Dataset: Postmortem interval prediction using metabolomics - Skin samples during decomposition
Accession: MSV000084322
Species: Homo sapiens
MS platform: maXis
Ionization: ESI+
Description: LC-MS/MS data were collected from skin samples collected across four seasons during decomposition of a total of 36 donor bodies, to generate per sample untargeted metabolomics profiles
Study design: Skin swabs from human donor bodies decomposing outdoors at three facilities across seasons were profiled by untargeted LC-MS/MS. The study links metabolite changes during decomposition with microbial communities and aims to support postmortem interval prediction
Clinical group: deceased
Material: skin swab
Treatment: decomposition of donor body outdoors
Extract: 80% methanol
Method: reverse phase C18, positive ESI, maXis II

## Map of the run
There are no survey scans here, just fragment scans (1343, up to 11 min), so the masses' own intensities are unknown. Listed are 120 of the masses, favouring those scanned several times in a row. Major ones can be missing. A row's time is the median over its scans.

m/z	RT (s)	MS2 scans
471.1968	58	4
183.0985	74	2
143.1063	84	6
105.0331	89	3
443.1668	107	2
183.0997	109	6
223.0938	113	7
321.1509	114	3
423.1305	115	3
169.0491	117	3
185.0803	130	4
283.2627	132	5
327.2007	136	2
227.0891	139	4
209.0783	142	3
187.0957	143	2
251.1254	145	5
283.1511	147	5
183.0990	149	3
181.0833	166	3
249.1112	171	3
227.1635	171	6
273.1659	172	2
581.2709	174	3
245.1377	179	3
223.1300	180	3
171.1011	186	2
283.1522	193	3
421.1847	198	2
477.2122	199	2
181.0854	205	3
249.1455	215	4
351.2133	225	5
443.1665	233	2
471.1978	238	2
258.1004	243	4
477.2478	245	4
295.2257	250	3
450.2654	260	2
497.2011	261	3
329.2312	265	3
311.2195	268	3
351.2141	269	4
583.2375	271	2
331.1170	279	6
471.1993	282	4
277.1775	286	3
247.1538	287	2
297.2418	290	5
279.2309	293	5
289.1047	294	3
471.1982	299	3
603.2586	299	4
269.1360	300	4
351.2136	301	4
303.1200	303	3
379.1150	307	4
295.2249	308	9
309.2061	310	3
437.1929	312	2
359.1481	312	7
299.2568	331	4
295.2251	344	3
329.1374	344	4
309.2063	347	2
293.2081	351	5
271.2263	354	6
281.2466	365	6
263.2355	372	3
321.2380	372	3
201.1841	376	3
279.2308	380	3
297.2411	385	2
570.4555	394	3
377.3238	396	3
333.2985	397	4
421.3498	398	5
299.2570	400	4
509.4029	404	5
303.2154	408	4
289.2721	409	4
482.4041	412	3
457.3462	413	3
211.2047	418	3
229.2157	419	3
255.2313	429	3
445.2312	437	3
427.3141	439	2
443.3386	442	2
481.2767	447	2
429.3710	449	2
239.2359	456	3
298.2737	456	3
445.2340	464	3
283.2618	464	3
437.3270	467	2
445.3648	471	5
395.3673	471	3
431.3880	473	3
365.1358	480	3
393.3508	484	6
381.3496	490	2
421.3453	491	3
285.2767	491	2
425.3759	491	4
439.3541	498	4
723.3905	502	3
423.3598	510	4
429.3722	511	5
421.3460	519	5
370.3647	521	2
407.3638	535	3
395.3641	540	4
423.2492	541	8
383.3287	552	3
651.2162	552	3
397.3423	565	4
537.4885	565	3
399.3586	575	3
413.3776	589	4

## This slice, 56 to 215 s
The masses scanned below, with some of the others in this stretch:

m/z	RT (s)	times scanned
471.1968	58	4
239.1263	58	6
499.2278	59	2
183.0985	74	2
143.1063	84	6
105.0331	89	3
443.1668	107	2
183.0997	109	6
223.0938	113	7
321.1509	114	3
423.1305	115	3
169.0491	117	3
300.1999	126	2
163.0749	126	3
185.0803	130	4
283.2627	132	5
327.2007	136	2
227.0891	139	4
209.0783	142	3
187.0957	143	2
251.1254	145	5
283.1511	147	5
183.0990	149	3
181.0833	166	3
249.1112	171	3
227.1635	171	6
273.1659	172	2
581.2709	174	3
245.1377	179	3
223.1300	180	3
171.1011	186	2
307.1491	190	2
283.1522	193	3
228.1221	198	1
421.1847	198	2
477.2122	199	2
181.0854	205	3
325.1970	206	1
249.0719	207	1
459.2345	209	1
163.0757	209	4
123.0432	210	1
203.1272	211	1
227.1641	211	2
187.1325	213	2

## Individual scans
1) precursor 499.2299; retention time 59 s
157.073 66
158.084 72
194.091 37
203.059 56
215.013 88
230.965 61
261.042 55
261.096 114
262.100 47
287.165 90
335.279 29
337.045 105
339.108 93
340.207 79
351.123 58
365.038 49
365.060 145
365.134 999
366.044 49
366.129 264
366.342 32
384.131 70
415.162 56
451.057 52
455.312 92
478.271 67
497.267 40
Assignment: Ion C26H36NaO8+, likely [2M+Na]+ of C13H18O4; structure open. Estimated probability 0.93. Class: Benzene and substituted derivatives. Another ion of the same compound would help confirm this.
Assigned peaks:
  365.134: C20H22NaO5+
  351.123: C19H20NaO5+
  287.165: C18H23O3+
  261.042: C13H9O6+

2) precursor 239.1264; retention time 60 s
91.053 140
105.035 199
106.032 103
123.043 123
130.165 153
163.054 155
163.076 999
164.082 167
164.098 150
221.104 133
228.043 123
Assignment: Ion C13H19O4+, likely [M+H]+ of C13H18O4; structure open. Estimated probability 0.94.
Assigned peaks:
  163.076: C10H11O2+ (loss of C3H8O2)
  123.043: C7H7O2+
  105.035: C7H5O+
  91.053: C7H7+

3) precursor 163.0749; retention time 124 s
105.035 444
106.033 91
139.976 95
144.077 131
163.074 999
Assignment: The ion is C10H11O2+. Estimated probability 0.99.
Structure candidates, most likely first:
  3-hydroxypropyl benzoate, O=C(OCCCO)c1ccccc1 as [M+H-H2O]+ (10%)
  Allyl benzoate, C=CCOC(=O)c1ccccc1 as [M+H]+ (5%)
  Benzoylacetone, CC(=O)CC(=O)c1ccccc1 as [M+H]+ (5%)
  something else (80%)
Assigned peaks:
  163.074: precursor
  105.035: C7H5O+ (loss of C3H6O)

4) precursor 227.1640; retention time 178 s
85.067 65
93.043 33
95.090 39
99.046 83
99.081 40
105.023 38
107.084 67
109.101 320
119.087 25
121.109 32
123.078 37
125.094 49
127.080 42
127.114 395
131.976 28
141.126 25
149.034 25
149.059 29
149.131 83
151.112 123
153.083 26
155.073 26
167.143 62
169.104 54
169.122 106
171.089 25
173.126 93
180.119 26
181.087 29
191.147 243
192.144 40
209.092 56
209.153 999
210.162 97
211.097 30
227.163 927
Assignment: Ion C13H23O3+, likely [M+H]+ of C13H22O3; structure open. Estimated probability 0.92.
Assigned peaks:
  227.163: precursor
  209.153: C13H21O2+ (loss of H2O)
  169.122: C10H17O2+ (loss of C3H6O)
  167.143: C11H19O+ (loss of C2H4O2)
  151.112: C10H15O+ (loss of C3H8O2)
  149.131: C11H17+ (loss of C2H6O3)
  109.101: C8H13+
  107.084: C8H11+
  99.081: C6H11O+

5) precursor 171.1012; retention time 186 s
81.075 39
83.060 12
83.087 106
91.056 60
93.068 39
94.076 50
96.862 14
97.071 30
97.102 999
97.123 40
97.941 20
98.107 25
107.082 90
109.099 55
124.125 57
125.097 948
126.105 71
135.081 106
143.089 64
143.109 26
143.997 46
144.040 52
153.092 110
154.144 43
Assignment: The ion is C9H15O3+. Estimated probability 0.98.
Assigned peaks:
  153.092: C9H13O2+ (loss of H2O)
  135.081: C9H11O+ (loss of 2 H2O)
  125.097: C8H13O+ (loss of CH2O2)
  97.102: C7H13+ (loss of C2H2O3)
  91.056: C7H7+
  83.087: C6H11+ (loss of C3H4O3)

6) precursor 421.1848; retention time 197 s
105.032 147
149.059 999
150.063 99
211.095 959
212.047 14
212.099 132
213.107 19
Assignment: The ion is C22H29O8+. Estimated probability 1.00.
Assigned peaks:
  211.095: C11H15O4+
  149.059: C9H9O2+
  105.032: C7H5O+

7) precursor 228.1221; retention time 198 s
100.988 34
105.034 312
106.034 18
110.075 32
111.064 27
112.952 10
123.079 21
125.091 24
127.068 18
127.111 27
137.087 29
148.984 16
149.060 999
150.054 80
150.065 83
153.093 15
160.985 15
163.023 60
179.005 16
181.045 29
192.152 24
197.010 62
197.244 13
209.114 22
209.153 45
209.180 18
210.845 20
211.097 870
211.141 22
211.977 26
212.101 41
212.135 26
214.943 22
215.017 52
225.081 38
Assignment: [M+NH4]+ of C11H14O4, probably 2-(2-Hydroxyethoxy)ethyl benzoate, O=C(OCCOCCO)c1ccccc1. Estimated probability 0.74.
Structure candidates for C11H14O4 [M+NH4]+, most likely first:
  2-(2-Hydroxyethoxy)ethyl benzoate, O=C(OCCOCCO)c1ccccc1 (74%)
  something else (26%)
Assigned peaks:
  211.097: C11H15O4+ (loss of NH3)
  150.054: C8H8NO2+
  149.060: C9H9O2+ (piece *CCOC(=O)c1ccccc1)
  105.034: C7H5O+ benzoyl

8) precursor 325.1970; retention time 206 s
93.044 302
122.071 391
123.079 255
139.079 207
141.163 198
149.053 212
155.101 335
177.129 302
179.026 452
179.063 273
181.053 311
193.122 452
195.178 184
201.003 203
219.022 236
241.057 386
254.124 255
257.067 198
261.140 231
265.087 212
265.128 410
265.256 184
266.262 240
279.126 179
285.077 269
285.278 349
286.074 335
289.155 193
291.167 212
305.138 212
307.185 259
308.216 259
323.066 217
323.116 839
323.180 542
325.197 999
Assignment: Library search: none. No formula scored well. Losses from the precursor: H2O to 307.185. Fragments with one fitting formula: 141.163 C10H21+.

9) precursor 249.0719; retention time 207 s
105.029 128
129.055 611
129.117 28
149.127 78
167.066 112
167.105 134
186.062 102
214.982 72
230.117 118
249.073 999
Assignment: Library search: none. Formula candidates: C8H13N2O7+ 0.11.

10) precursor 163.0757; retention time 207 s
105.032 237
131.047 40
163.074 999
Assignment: The ion is C10H11O2+. Estimated probability 0.99.
Assigned peaks:
  163.074: precursor
  105.032: C7H5O+ (loss of C3H6O)

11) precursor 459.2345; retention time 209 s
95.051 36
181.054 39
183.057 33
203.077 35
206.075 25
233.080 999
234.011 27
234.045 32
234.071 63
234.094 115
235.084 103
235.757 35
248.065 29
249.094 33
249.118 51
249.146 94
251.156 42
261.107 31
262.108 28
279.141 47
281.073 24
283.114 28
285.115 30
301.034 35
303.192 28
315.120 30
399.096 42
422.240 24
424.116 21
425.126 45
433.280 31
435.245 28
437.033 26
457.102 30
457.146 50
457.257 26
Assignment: Ion formula probably C26H35O7+. A better scan would help confirm this. Estimated probability 0.80.
Assigned peaks:
  279.141: C19H19O2+
  249.146: C15H21O3+
  235.084: C9H15O7+
  233.080: C13H13O4+

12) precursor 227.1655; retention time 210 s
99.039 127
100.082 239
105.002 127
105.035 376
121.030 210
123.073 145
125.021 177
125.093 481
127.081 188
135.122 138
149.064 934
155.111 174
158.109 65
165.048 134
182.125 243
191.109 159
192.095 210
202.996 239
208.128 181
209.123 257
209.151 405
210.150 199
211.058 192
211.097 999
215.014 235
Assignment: Ion formula probably C13H23O3+. A better scan would help confirm this. Much of the strong signal is not assigned to this ion.

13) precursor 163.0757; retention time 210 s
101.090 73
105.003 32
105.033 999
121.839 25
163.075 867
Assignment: Ion C10H11O2+, likely [M+H]+ of C10H10O2; structure open. Estimated probability 0.78.
Structure candidates for C10H10O2 [M+H]+, most likely first:
  Allyl benzoate, C=CCOC(=O)c1ccccc1 (25%)
  Benzoylacetone, CC(=O)CC(=O)c1ccccc1 (10%)
  1-(7-methoxycyclohepta-1,3,4,6-tetraen-1-yl)ethanone, COC1=CC=C=CC=C1C(C)=O (9%)
  something else (56%)
Assigned peaks:
  163.075: precursor
  105.033: C7H5O+ (loss of C3H6O)

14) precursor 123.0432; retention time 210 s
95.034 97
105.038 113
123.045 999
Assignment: Ion formula probably C7H7O2+. Possibly formed in the source.

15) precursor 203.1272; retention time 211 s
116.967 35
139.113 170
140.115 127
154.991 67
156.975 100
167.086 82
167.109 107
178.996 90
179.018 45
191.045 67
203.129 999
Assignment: The ion is C10H19O4+. A better scan would help confirm this.

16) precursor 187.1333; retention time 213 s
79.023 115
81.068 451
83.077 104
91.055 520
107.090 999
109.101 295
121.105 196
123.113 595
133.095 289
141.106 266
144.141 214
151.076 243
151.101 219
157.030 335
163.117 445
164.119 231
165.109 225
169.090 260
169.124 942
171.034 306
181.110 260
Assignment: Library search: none. No formula scored well. Losses from the precursor: H2O to 169.124. Fragments with one fitting formula: 169.124 C10H17O2+.

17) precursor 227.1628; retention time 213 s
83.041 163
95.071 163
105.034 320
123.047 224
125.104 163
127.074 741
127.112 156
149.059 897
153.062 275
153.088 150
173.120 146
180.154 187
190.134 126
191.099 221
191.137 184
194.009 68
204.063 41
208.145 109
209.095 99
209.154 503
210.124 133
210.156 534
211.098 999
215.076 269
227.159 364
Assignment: Ion formula probably C13H23O3+. A better scan would help confirm this. Much of the strong signal is not assigned to this ion.

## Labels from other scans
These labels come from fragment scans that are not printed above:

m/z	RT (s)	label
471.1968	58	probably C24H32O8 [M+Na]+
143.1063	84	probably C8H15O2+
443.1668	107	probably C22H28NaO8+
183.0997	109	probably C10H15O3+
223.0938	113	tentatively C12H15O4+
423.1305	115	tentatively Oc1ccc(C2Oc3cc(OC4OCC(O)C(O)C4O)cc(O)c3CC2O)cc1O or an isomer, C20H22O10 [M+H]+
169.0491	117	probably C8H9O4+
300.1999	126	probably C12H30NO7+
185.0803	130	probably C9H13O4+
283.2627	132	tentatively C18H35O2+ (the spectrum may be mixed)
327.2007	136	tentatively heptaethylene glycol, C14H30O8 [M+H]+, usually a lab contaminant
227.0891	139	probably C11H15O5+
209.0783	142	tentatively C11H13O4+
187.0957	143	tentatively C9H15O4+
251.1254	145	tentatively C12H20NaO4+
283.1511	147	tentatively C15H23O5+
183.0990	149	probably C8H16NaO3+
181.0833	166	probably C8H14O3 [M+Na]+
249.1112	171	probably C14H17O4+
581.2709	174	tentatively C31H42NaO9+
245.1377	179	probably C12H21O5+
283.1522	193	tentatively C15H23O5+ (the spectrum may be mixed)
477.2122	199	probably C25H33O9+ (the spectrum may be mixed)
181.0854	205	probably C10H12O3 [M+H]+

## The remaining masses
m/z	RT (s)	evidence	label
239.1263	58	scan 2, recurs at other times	probably C13H18O4 [M+H]+ (perhaps background, or a peak's tail)
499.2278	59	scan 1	probably C13H18O4 [2M+Na]+
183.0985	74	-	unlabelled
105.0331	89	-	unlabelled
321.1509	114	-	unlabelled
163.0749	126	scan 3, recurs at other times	C10H11O2+ (perhaps background, or a peak's tail)
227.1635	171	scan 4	probably C13H22O3 [M+H]+
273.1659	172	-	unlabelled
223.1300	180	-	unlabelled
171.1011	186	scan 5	C9H15O3+
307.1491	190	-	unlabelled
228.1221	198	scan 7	likely 2-(2-Hydroxyethoxy)ethyl benzoate, C11H14O4 [M+NH4]+, usually a lab contaminant
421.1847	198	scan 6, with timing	probably [2M+H]+ of the molecule that gives 228.1221 (likely 2-(2-Hydroxyethoxy)ethyl benzoate), usually a lab contaminant
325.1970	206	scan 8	unlabelled
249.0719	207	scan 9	unlabelled
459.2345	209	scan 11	tentatively C26H35O7+
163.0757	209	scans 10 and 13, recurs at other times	probably C10H10O2 [M+H]+ (perhaps background, or a peak's tail)
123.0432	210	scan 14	tentatively C7H7O2+
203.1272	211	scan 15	probably C10H19O4+
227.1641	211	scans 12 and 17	tentatively C13H23O3+ (the spectrum may be mixed)
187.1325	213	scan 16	unlabelled

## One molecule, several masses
- At 198 s, 2 masses probably come from one molecule, likely 2-(2-Hydroxyethoxy)ethyl benzoate (C11H14O4), usually a lab contaminant: 228.1221 [M+NH4]+ and 421.1847 [2M+H]+.